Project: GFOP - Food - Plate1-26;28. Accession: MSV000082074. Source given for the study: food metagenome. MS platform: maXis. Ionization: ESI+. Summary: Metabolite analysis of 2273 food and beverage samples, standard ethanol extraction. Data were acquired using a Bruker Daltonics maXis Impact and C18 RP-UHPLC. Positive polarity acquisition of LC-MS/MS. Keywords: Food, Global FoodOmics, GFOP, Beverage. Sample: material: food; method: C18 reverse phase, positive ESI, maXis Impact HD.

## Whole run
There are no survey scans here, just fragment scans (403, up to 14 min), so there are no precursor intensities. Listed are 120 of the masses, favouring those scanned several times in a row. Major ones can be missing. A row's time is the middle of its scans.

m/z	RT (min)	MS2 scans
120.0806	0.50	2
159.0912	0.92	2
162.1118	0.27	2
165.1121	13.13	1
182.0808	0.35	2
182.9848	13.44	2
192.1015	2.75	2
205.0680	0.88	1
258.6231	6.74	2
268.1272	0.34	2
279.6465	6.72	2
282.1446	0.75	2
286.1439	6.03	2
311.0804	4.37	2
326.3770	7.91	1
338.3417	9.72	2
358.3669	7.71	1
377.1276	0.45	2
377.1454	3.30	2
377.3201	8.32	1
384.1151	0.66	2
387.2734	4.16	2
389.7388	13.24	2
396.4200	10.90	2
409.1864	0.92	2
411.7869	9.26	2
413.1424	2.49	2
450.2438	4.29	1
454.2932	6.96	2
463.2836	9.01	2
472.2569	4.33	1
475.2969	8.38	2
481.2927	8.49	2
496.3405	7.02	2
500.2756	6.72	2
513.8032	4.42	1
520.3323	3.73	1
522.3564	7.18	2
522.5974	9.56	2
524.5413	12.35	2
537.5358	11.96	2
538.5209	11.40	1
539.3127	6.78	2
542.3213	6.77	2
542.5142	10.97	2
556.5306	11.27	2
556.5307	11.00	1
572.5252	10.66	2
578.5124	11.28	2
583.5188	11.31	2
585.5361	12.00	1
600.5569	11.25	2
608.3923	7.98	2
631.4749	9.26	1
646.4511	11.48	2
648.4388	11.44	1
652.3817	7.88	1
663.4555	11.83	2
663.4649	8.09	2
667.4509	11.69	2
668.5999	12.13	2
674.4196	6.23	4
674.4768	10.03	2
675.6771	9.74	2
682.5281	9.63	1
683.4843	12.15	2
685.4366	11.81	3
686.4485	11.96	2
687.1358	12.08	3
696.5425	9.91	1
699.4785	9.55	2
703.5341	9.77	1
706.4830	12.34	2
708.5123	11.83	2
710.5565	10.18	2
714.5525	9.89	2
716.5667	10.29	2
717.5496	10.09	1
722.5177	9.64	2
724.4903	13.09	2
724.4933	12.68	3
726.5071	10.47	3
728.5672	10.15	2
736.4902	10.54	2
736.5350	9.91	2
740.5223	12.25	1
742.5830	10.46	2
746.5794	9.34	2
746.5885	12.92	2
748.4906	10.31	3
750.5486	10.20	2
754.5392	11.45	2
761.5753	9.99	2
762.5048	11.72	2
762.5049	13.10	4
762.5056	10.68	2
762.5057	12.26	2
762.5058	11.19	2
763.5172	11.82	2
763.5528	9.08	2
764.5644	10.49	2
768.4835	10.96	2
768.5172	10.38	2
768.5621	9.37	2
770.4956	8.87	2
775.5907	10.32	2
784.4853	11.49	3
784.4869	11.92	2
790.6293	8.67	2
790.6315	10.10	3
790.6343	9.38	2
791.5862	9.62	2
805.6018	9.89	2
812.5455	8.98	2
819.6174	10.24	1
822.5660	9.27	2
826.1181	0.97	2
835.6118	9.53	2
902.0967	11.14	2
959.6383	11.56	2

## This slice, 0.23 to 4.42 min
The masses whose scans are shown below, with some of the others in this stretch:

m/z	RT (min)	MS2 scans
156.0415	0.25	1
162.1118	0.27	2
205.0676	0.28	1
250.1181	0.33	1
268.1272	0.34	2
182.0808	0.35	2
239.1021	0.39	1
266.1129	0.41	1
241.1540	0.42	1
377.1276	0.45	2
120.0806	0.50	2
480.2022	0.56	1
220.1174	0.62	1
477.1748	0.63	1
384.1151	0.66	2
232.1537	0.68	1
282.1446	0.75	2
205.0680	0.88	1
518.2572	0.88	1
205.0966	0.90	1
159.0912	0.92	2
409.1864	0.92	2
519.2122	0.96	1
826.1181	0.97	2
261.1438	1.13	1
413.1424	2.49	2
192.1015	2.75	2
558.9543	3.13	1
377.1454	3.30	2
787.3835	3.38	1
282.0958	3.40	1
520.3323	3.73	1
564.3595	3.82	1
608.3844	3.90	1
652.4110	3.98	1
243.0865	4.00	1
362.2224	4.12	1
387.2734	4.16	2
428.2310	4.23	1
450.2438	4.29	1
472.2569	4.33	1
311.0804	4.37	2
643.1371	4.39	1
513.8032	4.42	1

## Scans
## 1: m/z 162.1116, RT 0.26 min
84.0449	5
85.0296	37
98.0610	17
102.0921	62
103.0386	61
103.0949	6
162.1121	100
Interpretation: Composition C7H16NO3+; not identified further. Confidence 1.00.

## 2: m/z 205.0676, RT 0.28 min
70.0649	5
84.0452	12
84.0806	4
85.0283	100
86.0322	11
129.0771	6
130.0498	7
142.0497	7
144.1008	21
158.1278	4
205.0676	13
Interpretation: Likely Mannitol, OCC(O)C(O)C(O)C(O)CO or a close isomer (C6H14O6, [M+Na]+). Confidence 0.85. Likely class: Organooxygen compounds.

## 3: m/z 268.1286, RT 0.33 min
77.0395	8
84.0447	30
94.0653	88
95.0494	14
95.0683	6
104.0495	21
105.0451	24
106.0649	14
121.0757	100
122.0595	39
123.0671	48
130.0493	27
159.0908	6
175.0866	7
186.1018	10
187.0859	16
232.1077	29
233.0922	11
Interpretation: Neutral losses: H2O + NH3 to 233.0922, 2 H2O to 232.1077. Tentatively Agaritine, NC(CCC(=O)NNc1ccc(CO)cc1)C(=O)O (C12H17N3O4, [M+H]+). Confidence 0.51. Likely class: Carboxylic acids and derivatives.
Candidates for C12H17N3O4 [M+H]+, with the chance of each: Agaritine, NC(CCC(=O)NNc1ccc(CO)cc1)C(=O)O 0.51; something else 0.49

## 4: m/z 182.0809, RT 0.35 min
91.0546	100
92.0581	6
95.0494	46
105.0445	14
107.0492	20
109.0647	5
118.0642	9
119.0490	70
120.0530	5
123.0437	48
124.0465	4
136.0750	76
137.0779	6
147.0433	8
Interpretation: Tyrosine, C9H11NO3, [M+H]+, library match (level 2). SMILES NC(Cc1ccc(O)cc1)C(=O)O

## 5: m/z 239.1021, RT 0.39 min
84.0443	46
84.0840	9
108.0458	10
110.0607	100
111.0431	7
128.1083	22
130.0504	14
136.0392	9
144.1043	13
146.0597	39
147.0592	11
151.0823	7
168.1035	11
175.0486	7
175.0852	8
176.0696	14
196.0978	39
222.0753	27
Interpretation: Neutral losses: NH3 to 222.0753. [M+H]+ of C11H14N2O4; a weak lead is gamma-Glutaminyl-4-hydroxybenzene, NC(CCC(=O)Nc1ccc(O)cc1)C(=O)O or something close to it. Confidence 0.50. Likely class: Carboxylic acids and derivatives.
Candidates for C11H14N2O4 [M+H]+, with the chance of each: gamma-Glutaminyl-4-hydroxybenzene, NC(CCC(=O)Nc1ccc(O)cc1)C(=O)O 0.42; 2-amino-5-(2-hydroxyanilino)-5-oxopentanoic acid, NC(CCC(=O)Nc1ccccc1O)C(=O)O 0.07; something else 0.51

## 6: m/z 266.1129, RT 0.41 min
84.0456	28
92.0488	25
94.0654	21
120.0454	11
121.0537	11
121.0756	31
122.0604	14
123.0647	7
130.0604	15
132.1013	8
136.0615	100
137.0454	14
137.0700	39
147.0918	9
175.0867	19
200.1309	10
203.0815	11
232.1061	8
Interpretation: Neutral losses: C5H7NO3 to 137.0700. Ion formula probably C12H16N3O4+. Confidence 0.52.
Candidates for C12H15N3O4 [M+H]+, with the chance of each: Agaritinal, NC(CCC(=O)NNc1ccc(C=O)cc1)C(=O)O 0.12; NC(=O)c1ccc(NC(=O)CCC(N)C(=O)O)cc1 (in silico) 0.06; something else 0.82

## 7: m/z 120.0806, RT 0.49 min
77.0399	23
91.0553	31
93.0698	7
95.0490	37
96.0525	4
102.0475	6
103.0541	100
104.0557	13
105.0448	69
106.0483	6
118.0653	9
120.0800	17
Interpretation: Neutral losses: NH3 to 103.0541. Composition C8H10N+; not identified further. Possibly formed in the source.

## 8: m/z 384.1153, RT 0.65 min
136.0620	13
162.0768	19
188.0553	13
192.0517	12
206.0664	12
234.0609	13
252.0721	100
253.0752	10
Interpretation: C14H17N5O8, seen as [M+H]+. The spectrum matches S-N6-succinyladenosine, O=C(O)CC(Nc1ncnc2c1ncn2C1OC(CO)C(O)C1O)C(=O)O (MSI level 2).

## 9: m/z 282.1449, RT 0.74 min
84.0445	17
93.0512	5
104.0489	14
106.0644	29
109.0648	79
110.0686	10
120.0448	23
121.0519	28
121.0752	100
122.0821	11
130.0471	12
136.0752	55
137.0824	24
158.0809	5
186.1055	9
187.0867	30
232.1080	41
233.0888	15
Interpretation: Fragments with one fitting formula: 121.0752 C7H9N2+, 109.0648 C7H9O+, 106.0644 C7H8N+, 104.0489 C7H6N+, 84.0445 C4H6NO+. Ranked ion formulas (unconfirmed): C13H20N3O4+ 0.70. Top candidate: [M+H]+ of C13H19N3O4.

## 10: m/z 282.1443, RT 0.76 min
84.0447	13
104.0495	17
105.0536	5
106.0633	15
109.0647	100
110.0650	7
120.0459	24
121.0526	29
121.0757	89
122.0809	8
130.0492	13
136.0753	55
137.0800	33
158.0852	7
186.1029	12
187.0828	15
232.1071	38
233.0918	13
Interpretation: Fragments with one fitting formula: 130.0492 C5H8NO3+, 121.0757 C7H9N2+, 104.0495 C7H6N+, 84.0447 C4H6NO+. Ranked ion formulas (unconfirmed): C13H20N3O4+ 0.45.

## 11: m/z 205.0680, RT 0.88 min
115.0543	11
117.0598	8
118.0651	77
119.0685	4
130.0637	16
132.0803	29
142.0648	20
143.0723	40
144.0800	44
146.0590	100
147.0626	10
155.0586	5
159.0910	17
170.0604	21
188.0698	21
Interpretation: Fragments with one fitting formula: 159.0910 C10H11N2+, 144.0800 C10H10N+, 142.0648 C10H8N+, 132.0803 C9H10N+, 115.0543 C9H7+.

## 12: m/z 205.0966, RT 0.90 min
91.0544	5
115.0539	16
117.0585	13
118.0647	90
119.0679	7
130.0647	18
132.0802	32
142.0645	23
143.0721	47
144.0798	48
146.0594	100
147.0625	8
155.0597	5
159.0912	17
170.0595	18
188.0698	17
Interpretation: Level 2: Tryptophan | C11H12N2O2 | [M+H]+ | NC(Cc1c[nH]c2ccccc12)C(=O)O Regioisomers cannot be ruled out by MS2.

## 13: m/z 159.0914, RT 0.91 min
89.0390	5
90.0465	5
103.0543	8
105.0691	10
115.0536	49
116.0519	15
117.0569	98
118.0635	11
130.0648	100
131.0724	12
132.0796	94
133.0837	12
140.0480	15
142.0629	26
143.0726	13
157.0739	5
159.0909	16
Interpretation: Ion C10H11N2+, likely [M+H]+ of C10H10N2; structure open. Confidence 0.94.
Candidates for C10H10N2 [M+H]+, with the chance of each: 1,2,3,4-tetrahydropyrrolo[2,3-b]indole, c1ccc2c3c([nH]c2c1)NCC3 0.39; 3-(aziridin-2-yl)-1H-indole, c1ccc2c(C3CN3)c[nH]c2c1 0.10; 2-(1H-indol-3-yl)ethanimine, N=CCc1c[nH]c2ccccc12 0.06; something else 0.45

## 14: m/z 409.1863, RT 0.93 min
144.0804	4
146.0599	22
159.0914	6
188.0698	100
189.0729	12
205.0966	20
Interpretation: Appears at about the same time as scan 12, and together they fit one molecule, C11H12N2O2, as [M+H]+ there and [2M+H]+ here. So this ion is probably C22H25N4O4+.

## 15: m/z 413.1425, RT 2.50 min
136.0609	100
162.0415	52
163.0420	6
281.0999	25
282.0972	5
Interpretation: Level 2: N6-Threonylcarbamoyladenosine | C15H20N6O8 | [M+H]+ | CC(O)C(NC(=O)Nc1ncnc2c1ncn2C1OC(CO)C(O)C1O)C(=O)O

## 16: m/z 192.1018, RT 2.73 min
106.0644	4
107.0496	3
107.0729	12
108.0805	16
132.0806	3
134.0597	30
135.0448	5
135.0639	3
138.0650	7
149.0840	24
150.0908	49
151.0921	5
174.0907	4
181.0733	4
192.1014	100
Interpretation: Composition C11H14NO2+; not identified further. Confidence 1.00. Likely class: Pyridines and derivatives.

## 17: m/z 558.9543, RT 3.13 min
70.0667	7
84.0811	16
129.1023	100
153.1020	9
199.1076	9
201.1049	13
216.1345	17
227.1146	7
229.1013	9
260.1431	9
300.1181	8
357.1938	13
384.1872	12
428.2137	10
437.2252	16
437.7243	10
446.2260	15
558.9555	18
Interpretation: Fragments with one fitting formula: 129.1023 C6H13N2O+, 84.0811 C5H10N+.

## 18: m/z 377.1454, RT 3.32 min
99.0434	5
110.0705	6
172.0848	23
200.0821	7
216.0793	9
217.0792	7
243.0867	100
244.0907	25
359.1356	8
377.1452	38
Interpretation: Tentative: Riboflavin (C17H20N4O6, [M+H]+), Cc1cc2nc3c(=O)[nH]c(=O)nc-3n(CC(O)C(O)C(O)CO)c2cc1C, or a close isomer.

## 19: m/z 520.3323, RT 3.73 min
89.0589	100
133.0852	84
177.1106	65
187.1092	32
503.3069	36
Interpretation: Neutral losses: NH3 to 503.3069. Likely undecaethylene glycol, OCCOCCOCCOCCOCCOCCOCCOCCOCCOCCOCCO (C22H46O12, [M+NH4]+). Confidence 0.89. Likely class: Organooxygen compounds.
Candidates for C22H46O12 [M+NH4]+, with the chance of each: undecaethylene glycol, OCCOCCOCCOCCOCCOCCOCCOCCOCCOCCOCCO 0.89; something else 0.11

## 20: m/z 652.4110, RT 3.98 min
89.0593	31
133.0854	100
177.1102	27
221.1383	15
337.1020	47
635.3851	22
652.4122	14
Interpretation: Neutral losses: NH3 to 635.3851. Tentatively HO-PEG14-OH, OCCOCCOCCOCCOCCOCCOCCOCCOCCOCCOCCOCCOCCOCCO (C28H58O15, [M+NH4]+). Confidence 0.59. Likely class: Organooxygen compounds.
Candidates for C28H58O15 [M+NH4]+, with the chance of each: HO-PEG14-OH, OCCOCCOCCOCCOCCOCCOCCOCCOCCOCCOCCOCCOCCOCCO 0.59; something else 0.41

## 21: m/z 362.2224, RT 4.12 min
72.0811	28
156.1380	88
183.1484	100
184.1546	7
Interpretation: Fragments with one fitting formula: 72.0811 C4H10N+. Ranked ion formulas (unconfirmed): C23H28N3O+ 0.83. Top candidate: [M+H]+ of C23H27N3O.

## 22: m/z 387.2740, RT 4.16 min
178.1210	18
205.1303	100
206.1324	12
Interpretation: Composition C20H36N4NaO2+; not identified further. Confidence 0.98.

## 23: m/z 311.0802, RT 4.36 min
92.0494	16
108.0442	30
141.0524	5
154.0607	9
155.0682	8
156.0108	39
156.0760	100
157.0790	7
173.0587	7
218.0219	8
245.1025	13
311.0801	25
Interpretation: Likely Sulfadimethoxine, COc1cc(NS(=O)(=O)c2ccc(N)cc2)nc(OC)n1 (C12H14N4O4S, [M+H]+). Confidence 0.79. Likely class: Benzene and substituted derivatives.
Candidates for C12H14N4O4S [M+H]+, with the chance of each: Sulfadimethoxine, COc1cc(NS(=O)(=O)c2ccc(N)cc2)nc(OC)n1 0.79; sulphamoprine, COc1cc(OC)nc(NS(=O)(=O)c2ccc(N)cc2)n1 0.09; Sulfadoxine, COc1ncnc(NS(=O)(=O)c2ccc(N)cc2)c1OC 0.05; something else 0.07

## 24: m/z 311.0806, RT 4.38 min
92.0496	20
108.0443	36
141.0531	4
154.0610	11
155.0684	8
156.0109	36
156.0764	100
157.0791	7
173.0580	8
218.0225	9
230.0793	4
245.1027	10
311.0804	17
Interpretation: Likely Sulfadimethoxine, COc1cc(NS(=O)(=O)c2ccc(N)cc2)nc(OC)n1 (C12H14N4O4S, [M+H]+). Confidence 0.79. Likely class: Benzene and substituted derivatives.
Candidates for C12H14N4O4S [M+H]+, with the chance of each: Sulfadimethoxine, COc1cc(NS(=O)(=O)c2ccc(N)cc2)nc(OC)n1 0.79; sulphamoprine, COc1cc(OC)nc(NS(=O)(=O)c2ccc(N)cc2)n1 0.09; Sulfadoxine, COc1ncnc(NS(=O)(=O)c2ccc(N)cc2)c1OC 0.05; something else 0.07

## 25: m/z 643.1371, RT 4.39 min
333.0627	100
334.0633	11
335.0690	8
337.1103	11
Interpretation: Appears at about the same time as scan 23, and the two masses fit one molecule, C12H14N4O4S, as [M+H]+ there and [2M+Na]+ here. That would make the ion C24H28N8NaO8S2+.

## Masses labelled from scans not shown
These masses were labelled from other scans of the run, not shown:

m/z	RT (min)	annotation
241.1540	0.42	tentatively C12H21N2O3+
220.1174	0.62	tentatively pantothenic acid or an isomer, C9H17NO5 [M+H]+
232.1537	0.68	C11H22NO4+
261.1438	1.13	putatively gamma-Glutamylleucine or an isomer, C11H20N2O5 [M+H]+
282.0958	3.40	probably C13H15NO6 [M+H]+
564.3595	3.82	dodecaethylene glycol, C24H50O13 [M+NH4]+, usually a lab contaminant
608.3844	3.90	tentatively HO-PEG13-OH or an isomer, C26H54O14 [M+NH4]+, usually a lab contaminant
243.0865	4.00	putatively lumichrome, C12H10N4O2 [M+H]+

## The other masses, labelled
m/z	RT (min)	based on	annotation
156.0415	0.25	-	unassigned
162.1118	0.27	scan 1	C7H16NO3+
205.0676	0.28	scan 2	likely Mannitol or an isomer, C6H14O6 [M+Na]+
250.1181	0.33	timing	probably [M+H-H2O]+ of the molecule that gives 268.1272 (tentatively Agaritine)
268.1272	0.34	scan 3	tentatively Agaritine, C12H17N3O4 [M+H]+
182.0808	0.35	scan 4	putatively Tyrosine, C9H11NO3 [M+H]+
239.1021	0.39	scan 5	tentatively gamma-Glutaminyl-4-hydroxybenzene or an isomer, C11H14N2O4 [M+H]+
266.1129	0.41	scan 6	tentatively C12H16N3O4+
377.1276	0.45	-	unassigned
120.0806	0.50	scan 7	probably C8H10N+
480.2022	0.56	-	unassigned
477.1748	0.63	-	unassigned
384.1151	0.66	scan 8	putatively S-N6-succinyladenosine, C14H17N5O8 [M+H]+
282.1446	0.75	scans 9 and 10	unassigned
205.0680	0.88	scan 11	unassigned
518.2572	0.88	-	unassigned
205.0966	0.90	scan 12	putatively Tryptophan, C11H12N2O2 [M+H]+
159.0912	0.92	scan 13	probably C10H10N2 [M+H]+
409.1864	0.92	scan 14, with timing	probably [2M+H]+ of the molecule that gives 205.0966 (putatively Tryptophan)
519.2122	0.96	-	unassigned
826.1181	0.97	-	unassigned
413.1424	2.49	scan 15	putatively N6-Threonylcarbamoyladenosine, C15H20N6O8 [M+H]+
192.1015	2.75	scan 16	C11H14NO2+
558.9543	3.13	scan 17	unassigned
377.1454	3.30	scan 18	tentatively Riboflavin or an isomer, C17H20N4O6 [M+H]+
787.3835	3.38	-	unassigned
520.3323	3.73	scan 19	likely undecaethylene glycol, C22H46O12 [M+NH4]+, usually a lab contaminant
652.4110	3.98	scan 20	tentatively HO-PEG14-OH, C28H58O15 [M+NH4]+, usually a lab contaminant
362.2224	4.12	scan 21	unassigned
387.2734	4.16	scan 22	C20H36N4NaO2+
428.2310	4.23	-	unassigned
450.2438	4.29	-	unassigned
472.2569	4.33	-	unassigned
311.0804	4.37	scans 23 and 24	likely Sulfadimethoxine, C12H14N4O4S [M+H]+, often an added standard
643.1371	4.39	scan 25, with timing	probably [2M+Na]+ of the molecule that gives 311.0804 (likely Sulfadimethoxine), often an added standard
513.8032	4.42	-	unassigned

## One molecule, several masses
- At 0.34 min, 2 masses probably come from one molecule, tentatively Agaritine (C12H17N3O4): 268.1272 [M+H]+ and 250.1181 [M+H-H2O]+.
- At 0.90 min, 2 masses probably come from one molecule, putatively Tryptophan (C11H12N2O2): 205.0966 [M+H]+ and 409.1864 [2M+H]+.
- At 4.37 min, 2 masses probably come from one molecule, likely Sulfadimethoxine (C12H14N4O4S), often an added standard: 311.0804 [M+H]+ and 643.1371 [2M+Na]+.